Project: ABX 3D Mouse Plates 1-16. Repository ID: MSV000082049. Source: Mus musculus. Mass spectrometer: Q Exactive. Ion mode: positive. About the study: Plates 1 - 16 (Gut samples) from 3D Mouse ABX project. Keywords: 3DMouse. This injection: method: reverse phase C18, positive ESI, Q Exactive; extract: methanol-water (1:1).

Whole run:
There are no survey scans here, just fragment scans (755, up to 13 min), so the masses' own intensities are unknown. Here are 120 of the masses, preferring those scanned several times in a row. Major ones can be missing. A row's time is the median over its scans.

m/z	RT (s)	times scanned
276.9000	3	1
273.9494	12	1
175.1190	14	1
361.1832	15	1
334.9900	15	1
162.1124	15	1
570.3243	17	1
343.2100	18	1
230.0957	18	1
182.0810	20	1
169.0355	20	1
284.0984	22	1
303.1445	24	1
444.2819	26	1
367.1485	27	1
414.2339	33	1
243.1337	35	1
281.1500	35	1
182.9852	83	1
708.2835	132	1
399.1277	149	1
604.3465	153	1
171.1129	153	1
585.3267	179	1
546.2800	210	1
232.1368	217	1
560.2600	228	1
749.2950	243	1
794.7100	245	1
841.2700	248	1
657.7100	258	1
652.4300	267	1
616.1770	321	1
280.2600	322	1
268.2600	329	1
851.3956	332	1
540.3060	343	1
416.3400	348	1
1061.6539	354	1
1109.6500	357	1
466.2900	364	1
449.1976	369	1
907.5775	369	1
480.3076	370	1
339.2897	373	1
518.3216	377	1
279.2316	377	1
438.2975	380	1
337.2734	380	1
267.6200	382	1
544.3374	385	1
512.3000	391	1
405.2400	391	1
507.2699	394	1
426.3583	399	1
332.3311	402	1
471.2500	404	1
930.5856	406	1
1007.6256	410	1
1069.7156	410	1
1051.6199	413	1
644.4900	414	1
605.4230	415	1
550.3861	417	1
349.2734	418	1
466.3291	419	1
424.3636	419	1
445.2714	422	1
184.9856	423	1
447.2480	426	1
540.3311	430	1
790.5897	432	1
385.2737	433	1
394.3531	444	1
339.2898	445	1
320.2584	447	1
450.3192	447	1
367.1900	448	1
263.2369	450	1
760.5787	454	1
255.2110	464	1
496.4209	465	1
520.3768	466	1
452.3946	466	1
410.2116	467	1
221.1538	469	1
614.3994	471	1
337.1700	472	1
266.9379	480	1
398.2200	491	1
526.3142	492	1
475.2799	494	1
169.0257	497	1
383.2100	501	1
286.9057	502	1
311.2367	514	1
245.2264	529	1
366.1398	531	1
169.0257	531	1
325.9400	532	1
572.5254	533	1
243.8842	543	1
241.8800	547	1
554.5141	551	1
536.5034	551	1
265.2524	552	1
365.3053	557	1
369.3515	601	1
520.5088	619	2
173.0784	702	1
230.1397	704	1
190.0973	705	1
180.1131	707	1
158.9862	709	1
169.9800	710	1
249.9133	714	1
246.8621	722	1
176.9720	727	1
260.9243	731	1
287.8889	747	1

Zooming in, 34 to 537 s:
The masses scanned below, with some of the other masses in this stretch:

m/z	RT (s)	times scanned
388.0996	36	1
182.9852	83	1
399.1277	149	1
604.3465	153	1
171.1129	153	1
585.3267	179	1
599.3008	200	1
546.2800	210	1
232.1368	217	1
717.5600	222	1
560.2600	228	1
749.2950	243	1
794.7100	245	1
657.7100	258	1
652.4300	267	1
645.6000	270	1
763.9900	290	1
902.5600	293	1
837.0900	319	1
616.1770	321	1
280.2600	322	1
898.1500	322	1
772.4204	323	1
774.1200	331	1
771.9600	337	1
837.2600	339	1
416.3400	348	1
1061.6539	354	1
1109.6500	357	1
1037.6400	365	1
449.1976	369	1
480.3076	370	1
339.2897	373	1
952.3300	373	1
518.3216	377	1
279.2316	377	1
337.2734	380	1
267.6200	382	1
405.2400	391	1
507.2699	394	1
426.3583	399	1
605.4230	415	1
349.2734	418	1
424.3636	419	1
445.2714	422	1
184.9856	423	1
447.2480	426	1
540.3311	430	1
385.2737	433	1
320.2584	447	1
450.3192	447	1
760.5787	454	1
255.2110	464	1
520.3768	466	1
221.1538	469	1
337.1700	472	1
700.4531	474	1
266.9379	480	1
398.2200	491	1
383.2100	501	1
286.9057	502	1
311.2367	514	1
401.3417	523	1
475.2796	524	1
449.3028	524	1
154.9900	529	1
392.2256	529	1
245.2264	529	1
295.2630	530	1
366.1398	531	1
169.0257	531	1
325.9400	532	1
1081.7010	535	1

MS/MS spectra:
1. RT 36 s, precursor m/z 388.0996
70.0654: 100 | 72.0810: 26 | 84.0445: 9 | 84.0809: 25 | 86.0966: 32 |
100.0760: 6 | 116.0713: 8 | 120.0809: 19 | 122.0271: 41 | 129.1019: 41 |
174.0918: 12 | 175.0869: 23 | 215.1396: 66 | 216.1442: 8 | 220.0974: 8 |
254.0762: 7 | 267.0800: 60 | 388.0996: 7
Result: Ion C15H22N3O5S2+, likely [M+H]+ of C15H21N3O5S2; structure open. (p = 0.77).
Peak formulas, by exact mass: 388.0996 C15H22N3O5S2+ (precursor); 267.0800 C12H15N2O3S+; 220.0974 C12H14NO3+; 215.1396 C10H19N2O3+; 175.0869 C10H11N2O+; 174.0918 C11H12NO+; 129.1019 C6H13N2O+; 122.0271 C3H8NO2S+; 120.0809 C8H10N+; 116.0713 C5H10NO2+; 100.0760 C5H10NO+; 86.0966 C5H12N+; 84.0809 C5H10N+; 84.0445 C4H6NO+; 72.0810 C4H10N+; 70.0654 C4H8N+
Ranked candidates for C15H21N3O5S2 [M+H]+: NC(CSSCC(N)C(=O)NC(Cc1ccccc1)C(=O)O)C(=O)O (in silico) 0.09; NC(CSSCC(NC(=O)C(N)Cc1ccccc1)C(=O)O)C(=O)O (in silico) 0.05; NC(CSSC(C(=O)C(N)Cc1ccccc1)C(N)C(=O)O)C(=O)O 0.04; none of these 0.82

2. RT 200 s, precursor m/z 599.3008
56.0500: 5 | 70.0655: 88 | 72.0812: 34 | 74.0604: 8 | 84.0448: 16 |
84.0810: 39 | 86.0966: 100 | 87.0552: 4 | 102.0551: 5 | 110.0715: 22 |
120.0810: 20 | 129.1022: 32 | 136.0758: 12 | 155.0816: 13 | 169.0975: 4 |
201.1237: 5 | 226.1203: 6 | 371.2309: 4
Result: Small ions: 155.0816 C7H11N2O2+, 136.0758 C8H10NO+, 129.1022 C6H13N2O+, 120.0810 C8H10N+, 110.0715 C5H8N3+, 86.0966 C5H12N+, 84.0810 C5H10N+, 84.0448 C4H6NO+, 74.0604 C3H8NO+, 72.0812 C4H10N+, 70.0655 C4H8N+. Often a marker: 120.0810 (phenylalanine immonium), 110.0715 (histidine immonium), 86.0966 (leucine or isoleucine immonium); isomers are possible.

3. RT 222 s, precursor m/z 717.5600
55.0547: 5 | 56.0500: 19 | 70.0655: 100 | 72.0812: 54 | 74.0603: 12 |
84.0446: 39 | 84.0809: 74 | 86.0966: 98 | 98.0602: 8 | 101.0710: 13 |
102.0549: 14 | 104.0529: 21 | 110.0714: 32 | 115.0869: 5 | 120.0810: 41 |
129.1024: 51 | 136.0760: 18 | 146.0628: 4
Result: Small ions: 136.0760 C8H10NO+, 129.1024 C6H13N2O+, 120.0810 C8H10N+, 110.0714 C5H8N3+, 102.0549 C4H8NO2+, 101.0710 C4H9N2O+, 98.0602 C5H8NO+, 86.0966 C5H12N+, 84.0809 C5H10N+, 84.0446 C4H6NO+, 74.0603 C3H8NO+, 72.0812 C4H10N+, 70.0655 C4H8N+, 56.0500 C3H6N+. Often a marker: 136.0760 (tyrosine immonium), 120.0810 (phenylalanine immonium), 110.0714 (histidine immonium); isomers are possible.

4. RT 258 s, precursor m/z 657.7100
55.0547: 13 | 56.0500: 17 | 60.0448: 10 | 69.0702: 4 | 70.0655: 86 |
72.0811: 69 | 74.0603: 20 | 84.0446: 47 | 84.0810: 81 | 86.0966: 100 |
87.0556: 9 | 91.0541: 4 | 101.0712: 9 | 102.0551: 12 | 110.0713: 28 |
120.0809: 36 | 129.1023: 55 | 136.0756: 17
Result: Small ions: 136.0756 C8H10NO+, 129.1023 C6H13N2O+, 120.0809 C8H10N+, 110.0713 C5H8N3+, 102.0551 C4H8NO2+, 101.0712 C4H9N2O+, 87.0556 C3H7N2O+, 86.0966 C5H12N+, 84.0810 C5H10N+, 84.0446 C4H6NO+, 74.0603 C3H8NO+, 72.0811 C4H10N+, 70.0655 C4H8N+, 60.0448 C2H6NO+, 56.0500 C3H6N+, 55.0547 C4H7+. Often a marker: 136.0756 (tyrosine immonium), 120.0809 (phenylalanine immonium), 110.0713 (histidine immonium); isomers are possible.

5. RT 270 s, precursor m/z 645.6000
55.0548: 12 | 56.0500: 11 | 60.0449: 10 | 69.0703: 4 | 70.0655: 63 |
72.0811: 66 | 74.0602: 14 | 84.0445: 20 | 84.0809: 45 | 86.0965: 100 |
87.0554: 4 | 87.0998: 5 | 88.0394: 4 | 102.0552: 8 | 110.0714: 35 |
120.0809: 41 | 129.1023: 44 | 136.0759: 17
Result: Small ions: 136.0759 C8H10NO+, 129.1023 C6H13N2O+, 120.0809 C8H10N+, 110.0714 C5H8N3+, 102.0552 C4H8NO2+, 86.0965 C5H12N+, 84.0809 C5H10N+, 84.0445 C4H6NO+, 74.0602 C3H8NO+, 72.0811 C4H10N+, 70.0655 C4H8N+, 60.0449 C2H6NO+, 56.0500 C3H6N+, 55.0548 C4H7+. Often a marker: 136.0759 (tyrosine immonium), 120.0809 (phenylalanine immonium), 110.0714 (histidine immonium); isomers are possible.

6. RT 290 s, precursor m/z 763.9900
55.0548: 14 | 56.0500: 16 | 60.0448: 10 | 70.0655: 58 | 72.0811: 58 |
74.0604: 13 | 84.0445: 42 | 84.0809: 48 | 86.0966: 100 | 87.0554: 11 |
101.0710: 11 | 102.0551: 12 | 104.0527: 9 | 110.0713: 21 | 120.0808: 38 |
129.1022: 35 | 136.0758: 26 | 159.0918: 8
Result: Small ions: 159.0918 C10H11N2+, 136.0758 C8H10NO+, 129.1022 C6H13N2O+, 120.0808 C8H10N+, 110.0713 C5H8N3+, 102.0551 C4H8NO2+, 101.0710 C4H9N2O+, 87.0554 C3H7N2O+, 86.0966 C5H12N+, 84.0809 C5H10N+, 84.0445 C4H6NO+, 74.0604 C3H8NO+, 72.0811 C4H10N+, 70.0655 C4H8N+, 60.0448 C2H6NO+, 56.0500 C3H6N+, 55.0548 C4H7+. Often a marker: 136.0758 (tyrosine immonium), 120.0808 (phenylalanine immonium), 110.0713 (histidine immonium); isomers are possible.

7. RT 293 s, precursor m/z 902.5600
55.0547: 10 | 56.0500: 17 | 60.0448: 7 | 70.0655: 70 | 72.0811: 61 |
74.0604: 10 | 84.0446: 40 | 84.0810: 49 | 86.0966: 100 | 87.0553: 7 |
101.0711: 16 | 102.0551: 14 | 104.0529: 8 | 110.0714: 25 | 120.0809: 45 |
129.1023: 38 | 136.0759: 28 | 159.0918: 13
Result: Small ions: 159.0918 C10H11N2+, 136.0759 C8H10NO+, 129.1023 C6H13N2O+, 120.0809 C8H10N+, 110.0714 C5H8N3+, 102.0551 C4H8NO2+, 101.0711 C4H9N2O+, 87.0553 C3H7N2O+, 86.0966 C5H12N+, 84.0810 C5H10N+, 84.0446 C4H6NO+, 74.0604 C3H8NO+, 72.0811 C4H10N+, 70.0655 C4H8N+, 60.0448 C2H6NO+, 56.0500 C3H6N+, 55.0547 C4H7+. Often a marker: 136.0759 (tyrosine immonium), 120.0809 (phenylalanine immonium), 110.0714 (histidine immonium); isomers are possible.

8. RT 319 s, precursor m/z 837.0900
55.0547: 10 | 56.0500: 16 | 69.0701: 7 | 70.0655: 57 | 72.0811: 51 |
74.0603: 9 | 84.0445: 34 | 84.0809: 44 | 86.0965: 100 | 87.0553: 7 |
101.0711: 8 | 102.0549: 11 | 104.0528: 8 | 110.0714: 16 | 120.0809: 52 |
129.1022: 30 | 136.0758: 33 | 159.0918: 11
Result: Small ions: 159.0918 C10H11N2+, 136.0758 C8H10NO+, 129.1022 C6H13N2O+, 120.0809 C8H10N+, 110.0714 C5H8N3+, 102.0549 C4H8NO2+, 101.0711 C4H9N2O+, 87.0553 C3H7N2O+, 86.0965 C5H12N+, 84.0809 C5H10N+, 84.0445 C4H6NO+, 74.0603 C3H8NO+, 72.0811 C4H10N+, 70.0655 C4H8N+, 69.0701 C5H9+, 56.0500 C3H6N+, 55.0547 C4H7+. Often a marker: 136.0758 (tyrosine immonium), 120.0809 (phenylalanine immonium), 110.0714 (histidine immonium); isomers are possible.

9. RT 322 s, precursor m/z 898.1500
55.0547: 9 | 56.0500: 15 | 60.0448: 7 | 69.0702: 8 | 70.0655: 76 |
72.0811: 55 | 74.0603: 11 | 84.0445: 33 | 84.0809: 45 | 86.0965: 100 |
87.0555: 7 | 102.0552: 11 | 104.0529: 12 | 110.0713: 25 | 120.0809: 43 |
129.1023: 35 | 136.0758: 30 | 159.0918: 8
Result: Small ions: 159.0918 C10H11N2+, 136.0758 C8H10NO+, 129.1023 C6H13N2O+, 120.0809 C8H10N+, 110.0713 C5H8N3+, 102.0552 C4H8NO2+, 87.0555 C3H7N2O+, 86.0965 C5H12N+, 84.0809 C5H10N+, 84.0445 C4H6NO+, 74.0603 C3H8NO+, 72.0811 C4H10N+, 70.0655 C4H8N+, 69.0702 C5H9+, 60.0448 C2H6NO+, 56.0500 C3H6N+, 55.0547 C4H7+. Often a marker: 136.0758 (tyrosine immonium), 120.0809 (phenylalanine immonium), 110.0713 (histidine immonium); isomers are possible.

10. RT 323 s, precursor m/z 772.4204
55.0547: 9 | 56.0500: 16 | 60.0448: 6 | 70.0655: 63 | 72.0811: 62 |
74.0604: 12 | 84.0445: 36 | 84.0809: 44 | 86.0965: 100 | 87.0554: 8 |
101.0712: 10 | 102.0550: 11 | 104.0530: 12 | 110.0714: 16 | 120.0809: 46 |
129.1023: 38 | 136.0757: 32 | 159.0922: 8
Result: Small ions: 159.0922 C10H11N2+, 136.0757 C8H10NO+, 129.1023 C6H13N2O+, 120.0809 C8H10N+, 110.0714 C5H8N3+, 102.0550 C4H8NO2+, 101.0712 C4H9N2O+, 87.0554 C3H7N2O+, 86.0965 C5H12N+, 84.0809 C5H10N+, 84.0445 C4H6NO+, 74.0604 C3H8NO+, 72.0811 C4H10N+, 70.0655 C4H8N+, 60.0448 C2H6NO+, 56.0500 C3H6N+, 55.0547 C4H7+. Often a marker: 136.0757 (tyrosine immonium), 120.0809 (phenylalanine immonium), 110.0714 (histidine immonium); isomers are possible.

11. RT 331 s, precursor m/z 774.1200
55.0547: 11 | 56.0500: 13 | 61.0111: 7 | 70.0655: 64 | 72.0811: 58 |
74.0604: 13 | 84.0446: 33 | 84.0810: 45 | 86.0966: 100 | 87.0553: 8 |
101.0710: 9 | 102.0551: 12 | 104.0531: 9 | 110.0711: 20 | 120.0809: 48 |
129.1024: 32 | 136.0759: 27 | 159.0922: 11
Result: Small ions: 159.0922 C10H11N2+, 136.0759 C8H10NO+, 129.1024 C6H13N2O+, 120.0809 C8H10N+, 110.0711 C5H8N3+, 102.0551 C4H8NO2+, 101.0710 C4H9N2O+, 87.0553 C3H7N2O+, 86.0966 C5H12N+, 84.0810 C5H10N+, 84.0446 C4H6NO+, 74.0604 C3H8NO+, 72.0811 C4H10N+, 70.0655 C4H8N+, 56.0500 C3H6N+, 55.0547 C4H7+. Often a marker: 136.0759 (tyrosine immonium), 120.0809 (phenylalanine immonium), 110.0711 (histidine immonium); isomers are possible.

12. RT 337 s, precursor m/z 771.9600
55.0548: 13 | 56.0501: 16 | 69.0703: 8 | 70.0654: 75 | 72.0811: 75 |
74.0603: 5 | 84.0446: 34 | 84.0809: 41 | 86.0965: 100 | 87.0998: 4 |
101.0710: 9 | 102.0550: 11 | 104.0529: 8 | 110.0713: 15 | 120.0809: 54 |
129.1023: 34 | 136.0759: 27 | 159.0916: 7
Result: Small ions: 159.0916 C10H11N2+, 136.0759 C8H10NO+, 129.1023 C6H13N2O+, 120.0809 C8H10N+, 110.0713 C5H8N3+, 102.0550 C4H8NO2+, 101.0710 C4H9N2O+, 86.0965 C5H12N+, 84.0809 C5H10N+, 84.0446 C4H6NO+, 72.0811 C4H10N+, 70.0654 C4H8N+, 69.0703 C5H9+, 56.0501 C3H6N+, 55.0548 C4H7+. Often a marker: 136.0759 (tyrosine immonium), 120.0809 (phenylalanine immonium), 86.0965 (leucine or isoleucine immonium); isomers are possible.

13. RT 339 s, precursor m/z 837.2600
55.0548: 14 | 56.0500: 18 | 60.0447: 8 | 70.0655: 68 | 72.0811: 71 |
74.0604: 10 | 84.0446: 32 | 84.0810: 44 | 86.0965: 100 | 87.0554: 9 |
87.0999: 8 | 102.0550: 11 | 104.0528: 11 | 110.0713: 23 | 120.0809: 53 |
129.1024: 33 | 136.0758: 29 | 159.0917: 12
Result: Small ions: 159.0917 C10H11N2+, 136.0758 C8H10NO+, 129.1024 C6H13N2O+, 120.0809 C8H10N+, 110.0713 C5H8N3+, 102.0550 C4H8NO2+, 87.0554 C3H7N2O+, 86.0965 C5H12N+, 84.0810 C5H10N+, 84.0446 C4H6NO+, 74.0604 C3H8NO+, 72.0811 C4H10N+, 70.0655 C4H8N+, 60.0447 C2H6NO+, 56.0500 C3H6N+, 55.0548 C4H7+. Often a marker: 136.0758 (tyrosine immonium), 120.0809 (phenylalanine immonium), 110.0713 (histidine immonium); isomers are possible.

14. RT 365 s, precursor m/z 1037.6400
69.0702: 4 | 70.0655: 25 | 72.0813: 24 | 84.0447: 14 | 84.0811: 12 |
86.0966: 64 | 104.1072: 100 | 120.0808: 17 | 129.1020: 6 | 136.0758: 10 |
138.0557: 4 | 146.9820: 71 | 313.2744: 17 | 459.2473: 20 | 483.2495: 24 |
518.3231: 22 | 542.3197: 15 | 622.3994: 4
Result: Small ions: 136.0758 C8H10NO+, 120.0808 C8H10N+, 104.1072 C5H14NO+, 86.0966 C5H12N+, 84.0811 C5H10N+, 84.0447 C4H6NO+, 72.0813 C4H10N+, 70.0655 C4H8N+. Often a marker: 120.0808 (phenylalanine immonium), 104.1072 (choline), 70.0655 (proline immonium); isomers are possible.

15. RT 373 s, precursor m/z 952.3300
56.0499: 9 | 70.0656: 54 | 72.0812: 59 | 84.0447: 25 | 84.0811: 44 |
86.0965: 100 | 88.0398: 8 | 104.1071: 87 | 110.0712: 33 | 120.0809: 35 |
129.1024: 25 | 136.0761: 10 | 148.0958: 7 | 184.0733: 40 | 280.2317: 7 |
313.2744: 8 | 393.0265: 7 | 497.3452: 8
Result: Small ions: 136.0761 C8H10NO+, 129.1024 C6H13N2O+, 120.0809 C8H10N+, 110.0712 C5H8N3+, 104.1071 C5H14NO+, 88.0398 C3H6NO2+, 86.0965 C5H12N+, 84.0811 C5H10N+, 84.0447 C4H6NO+, 72.0812 C4H10N+, 70.0656 C4H8N+, 56.0499 C3H6N+. Often a marker: 120.0809 (phenylalanine immonium), 110.0712 (histidine immonium), 104.1071 (choline); isomers are possible.

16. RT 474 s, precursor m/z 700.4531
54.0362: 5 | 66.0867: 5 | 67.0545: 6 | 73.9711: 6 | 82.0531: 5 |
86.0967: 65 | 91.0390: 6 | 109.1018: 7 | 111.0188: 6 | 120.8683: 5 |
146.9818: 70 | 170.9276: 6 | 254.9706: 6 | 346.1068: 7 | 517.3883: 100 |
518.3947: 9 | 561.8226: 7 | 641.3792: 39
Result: Tentatively the lipid PC 27:1;O (C35H68NO9P, [M+Na]+). (p = 0.59).
Peak formulas, by exact mass: 641.3792 C32H59NaO9P+ (C3H9N lost); 146.9818 C2H5NaO4P+; 109.1018 C8H13+; 91.0390 C3H7O3+; 86.0967 C5H12N+; 67.0545 C5H7+

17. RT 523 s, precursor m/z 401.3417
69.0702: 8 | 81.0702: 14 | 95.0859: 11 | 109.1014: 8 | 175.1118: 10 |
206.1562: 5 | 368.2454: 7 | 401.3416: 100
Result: Likely 7-Oxocholesterol, CC(C)CCCC(C)C1CCC2C3C(=O)C=C4CC(O)CCC4(C)C3CCC12C or a close isomer (C27H44O2, [M+H]+). (p = 0.77).
Peak formulas, by exact mass: 401.3416 C27H45O2+ (precursor); 175.1118 C12H15O+; 109.1014 C8H13+; 95.0859 C7H11+; 81.0702 C6H9+; 69.0702 C5H9+
Ranked candidates for C27H44O2 [M+H]+: 7-Oxocholesterol, CC(C)CCCC(C)C1CCC2C3C(=O)C=C4CC(O)CCC4(C)C3CCC12C 0.44; CC(C)CCCC(C)C1CCC2C3CCC4=CC(=O)C(O)CC4(C)C3CCC12C 0.09; CC(C)CCCC(C)C1CCC2C3CCC45OC4C(=O)CCC5(C)C3CCC12C 0.09; CC(C)CCCC(C)C1CCC2C3CCC4=C(O)C(=O)CCC4(C)C3CCC12C 0.06; CCCCCCCCC1CCC2C3C(=O)C=C4CC(O)CCC4(C)C3CCC12C 0.05; none of these 0.27

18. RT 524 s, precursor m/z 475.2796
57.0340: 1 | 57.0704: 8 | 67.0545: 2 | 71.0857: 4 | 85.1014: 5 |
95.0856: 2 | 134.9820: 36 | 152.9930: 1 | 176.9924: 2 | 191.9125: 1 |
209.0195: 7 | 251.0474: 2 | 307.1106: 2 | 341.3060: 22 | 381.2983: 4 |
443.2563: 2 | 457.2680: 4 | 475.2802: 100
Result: [M+Na]+ of C22H45O7P; a weak lead is CCCCCCCCCCCCCCCCCC(=O)OCC(O)COP(=O)(O)OC or something close to it. (p = 0.58).
Peak formulas, by exact mass: 475.2802 C22H45NaO7P+ (precursor); 457.2680 C22H43NaO6P+ (H2O lost); 381.2983 C21H42NaO4+ (CH3O3P lost); 341.3060 C21H41O3+; 209.0195 C4H11NaO6P+; 176.9924 C3H7NaO5P+; 134.9820 CH5NaO4P+; 95.0856 C7H11+; 85.1014 C6H13+; 71.0857 C5H11+; 67.0545 C5H7+; 57.0704 C4H9+

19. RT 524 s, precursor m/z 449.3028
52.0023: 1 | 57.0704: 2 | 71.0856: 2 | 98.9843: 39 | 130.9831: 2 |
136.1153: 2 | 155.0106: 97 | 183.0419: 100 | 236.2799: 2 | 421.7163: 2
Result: Best ion formula, uncertain: C23H46O6P+. A better scan would help confirm this. (p = 0.73).
Peak formulas, by exact mass: 183.0419 C5H12O5P+; 155.0106 C3H8O5P+; 98.9843 H4O4P+

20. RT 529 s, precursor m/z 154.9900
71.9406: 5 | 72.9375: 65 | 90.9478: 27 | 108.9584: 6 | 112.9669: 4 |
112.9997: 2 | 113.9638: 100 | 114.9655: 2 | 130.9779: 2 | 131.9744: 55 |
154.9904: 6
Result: Reads as inorganic or metal-containing ion. (p = 0.80)

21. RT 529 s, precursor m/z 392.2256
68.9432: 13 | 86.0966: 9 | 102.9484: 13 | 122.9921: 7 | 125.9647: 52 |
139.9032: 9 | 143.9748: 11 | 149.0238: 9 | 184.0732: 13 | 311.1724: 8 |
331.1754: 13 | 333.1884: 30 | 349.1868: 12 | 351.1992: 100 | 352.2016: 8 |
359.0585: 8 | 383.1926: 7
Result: Candidate ion formulas, none certain: C22H34NO3S+ 0.36. Small ions: 86.0966 C5H12N+.

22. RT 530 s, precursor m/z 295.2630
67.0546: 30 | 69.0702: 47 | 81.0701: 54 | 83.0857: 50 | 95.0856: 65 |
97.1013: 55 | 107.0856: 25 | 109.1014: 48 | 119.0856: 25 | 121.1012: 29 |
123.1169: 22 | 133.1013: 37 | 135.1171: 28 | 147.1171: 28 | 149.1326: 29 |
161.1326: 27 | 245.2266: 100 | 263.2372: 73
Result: Tentatively the lipid FA 18:1;O methyl ester (C19H36O3, [M+H-H2O]+). (p = 0.66).
Peak formulas, by exact mass: 263.2372 C18H31O+ (CH4O lost); 245.2266 C18H29+; 161.1326 C12H17+; 149.1326 C11H17+; 147.1171 C11H15+; 135.1171 C10H15+; 133.1013 C10H13+; 123.1169 C9H15+; 121.1012 C9H13+; 119.0856 C9H11+; 109.1014 C8H13+; 107.0856 C8H11+; 97.1013 C7H13+; 95.0856 C7H11+; 83.0857 C6H11+; 81.0701 C6H9+; 69.0702 C5H9+; 67.0546 C5H7+

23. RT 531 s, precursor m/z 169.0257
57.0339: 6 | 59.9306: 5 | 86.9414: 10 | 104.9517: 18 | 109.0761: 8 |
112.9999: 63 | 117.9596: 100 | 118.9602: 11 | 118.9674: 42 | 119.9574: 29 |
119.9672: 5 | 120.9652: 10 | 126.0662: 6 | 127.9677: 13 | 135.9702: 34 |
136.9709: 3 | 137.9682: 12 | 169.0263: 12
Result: Best ion formula, uncertain: C4H10O5P+. A better scan would help confirm this. Some main peaks are unassigned, so the spectrum may be mixed.

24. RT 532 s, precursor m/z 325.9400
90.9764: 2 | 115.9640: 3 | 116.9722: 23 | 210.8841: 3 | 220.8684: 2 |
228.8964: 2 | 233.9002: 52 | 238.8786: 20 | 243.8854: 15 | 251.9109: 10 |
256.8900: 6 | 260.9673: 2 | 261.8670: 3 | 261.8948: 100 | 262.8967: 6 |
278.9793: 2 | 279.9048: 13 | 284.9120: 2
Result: Reads as inorganic or metal-containing ion. (p = 0.80)

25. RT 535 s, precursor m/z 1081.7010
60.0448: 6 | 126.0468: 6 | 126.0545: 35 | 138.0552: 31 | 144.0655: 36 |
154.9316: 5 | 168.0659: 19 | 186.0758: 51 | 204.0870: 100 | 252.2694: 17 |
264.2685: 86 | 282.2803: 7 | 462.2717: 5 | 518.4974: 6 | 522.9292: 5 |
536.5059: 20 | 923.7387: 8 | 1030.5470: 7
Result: Ion C54H101N2O19+, likely [M+H]+ of C54H100N2O19; structure open. (p = 0.84). Class: Sphingolipids.
Peak formulas, by exact mass: 462.2717 C22H40NO9+; 282.2803 C18H36NO+; 264.2685 C18H34N+; 252.2694 C17H34N+; 204.0870 C8H14NO5+; 186.0758 C8H12NO4+; 168.0659 C8H10NO3+; 144.0655 C6H10NO3+; 138.0552 C7H8NO2+; 126.0545 C6H8NO2+; 60.0448 C2H6NO+
Ranked candidates for C54H100N2O19 [M+H]+: CCCCCCCCCCCCCC=CC(O)C(COC1OC(CO)C(OC2OC(CO)C(OC3OC(CO)C(O)C(O)C3NC(C)=O)C(O)C2O)C(O)C1O)NC(=O)C(O)CCCCCCCCCCCCCC (in silico) 0.09; GA2 t18:0/16:1, CCCCCCC=CCCCCCCCC(=O)NC(COC1OC(CO)C(OC2OC(CO)C(OC3OC(CO)C(O)C(O)C3NC(C)=O)C(O)C2O)C(O)C1O)C(O)C(O)CCCCCCCCCCCCCC 0.05; none of these 0.86

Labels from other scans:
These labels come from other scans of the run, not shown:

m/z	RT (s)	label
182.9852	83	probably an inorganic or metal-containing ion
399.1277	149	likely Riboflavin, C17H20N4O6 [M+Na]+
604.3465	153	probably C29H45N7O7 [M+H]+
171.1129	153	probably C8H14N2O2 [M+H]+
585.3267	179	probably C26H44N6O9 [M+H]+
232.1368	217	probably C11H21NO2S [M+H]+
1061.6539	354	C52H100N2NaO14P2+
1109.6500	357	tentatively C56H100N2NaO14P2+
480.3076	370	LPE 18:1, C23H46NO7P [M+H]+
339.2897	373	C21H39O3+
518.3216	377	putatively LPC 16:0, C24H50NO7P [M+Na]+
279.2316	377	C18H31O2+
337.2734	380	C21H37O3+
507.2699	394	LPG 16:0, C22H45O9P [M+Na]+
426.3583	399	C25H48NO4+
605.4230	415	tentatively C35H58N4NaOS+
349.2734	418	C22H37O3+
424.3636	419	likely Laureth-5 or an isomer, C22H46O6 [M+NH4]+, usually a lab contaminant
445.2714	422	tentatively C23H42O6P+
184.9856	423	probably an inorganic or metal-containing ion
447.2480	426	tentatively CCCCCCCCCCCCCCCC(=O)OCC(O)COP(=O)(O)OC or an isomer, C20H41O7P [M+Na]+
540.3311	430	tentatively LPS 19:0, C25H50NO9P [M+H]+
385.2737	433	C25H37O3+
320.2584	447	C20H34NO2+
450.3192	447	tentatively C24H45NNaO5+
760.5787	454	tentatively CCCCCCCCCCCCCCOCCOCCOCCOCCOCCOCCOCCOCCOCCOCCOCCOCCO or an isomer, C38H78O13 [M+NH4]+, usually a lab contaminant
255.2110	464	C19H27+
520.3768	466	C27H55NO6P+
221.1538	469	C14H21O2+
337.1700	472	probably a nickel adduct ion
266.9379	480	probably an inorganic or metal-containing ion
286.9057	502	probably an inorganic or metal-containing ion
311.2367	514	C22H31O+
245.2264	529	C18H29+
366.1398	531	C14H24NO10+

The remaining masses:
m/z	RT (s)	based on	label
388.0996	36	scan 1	probably C15H21N3O5S2 [M+H]+
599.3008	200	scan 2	unknown
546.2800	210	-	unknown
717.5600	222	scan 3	unknown
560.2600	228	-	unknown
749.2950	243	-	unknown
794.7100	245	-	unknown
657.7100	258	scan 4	unknown
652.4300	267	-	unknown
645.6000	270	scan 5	unknown
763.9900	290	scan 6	unknown
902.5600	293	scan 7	unknown
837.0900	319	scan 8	unknown
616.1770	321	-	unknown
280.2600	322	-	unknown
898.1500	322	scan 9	unknown
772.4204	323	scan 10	unknown
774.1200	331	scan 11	unknown
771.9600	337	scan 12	unknown
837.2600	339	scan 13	unknown
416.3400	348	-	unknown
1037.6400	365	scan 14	unknown
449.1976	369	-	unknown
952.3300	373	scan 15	unknown
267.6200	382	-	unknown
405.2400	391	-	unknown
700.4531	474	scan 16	tentatively PC 27:1;O, C35H68NO9P [M+Na]+
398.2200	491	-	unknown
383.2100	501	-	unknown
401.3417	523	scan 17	likely 7-Oxocholesterol or an isomer, C27H44O2 [M+H]+
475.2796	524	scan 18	tentatively CCCCCCCCCCCCCCCCCC(=O)OCC(O)COP(=O)(O)OC or an isomer, C22H45O7P [M+Na]+
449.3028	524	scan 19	tentatively C23H46O6P+
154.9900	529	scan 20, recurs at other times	probably an inorganic or metal-containing ion (perhaps background, or a peak's tail)
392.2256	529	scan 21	unknown
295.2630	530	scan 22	tentatively FA 18:1;O methyl ester, C19H36O3 [M+H-H2O]+
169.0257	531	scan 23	tentatively C4H10O5P+ (the spectrum may be mixed)
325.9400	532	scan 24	probably an inorganic or metal-containing ion
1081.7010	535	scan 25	probably C54H100N2O19 [M+H]+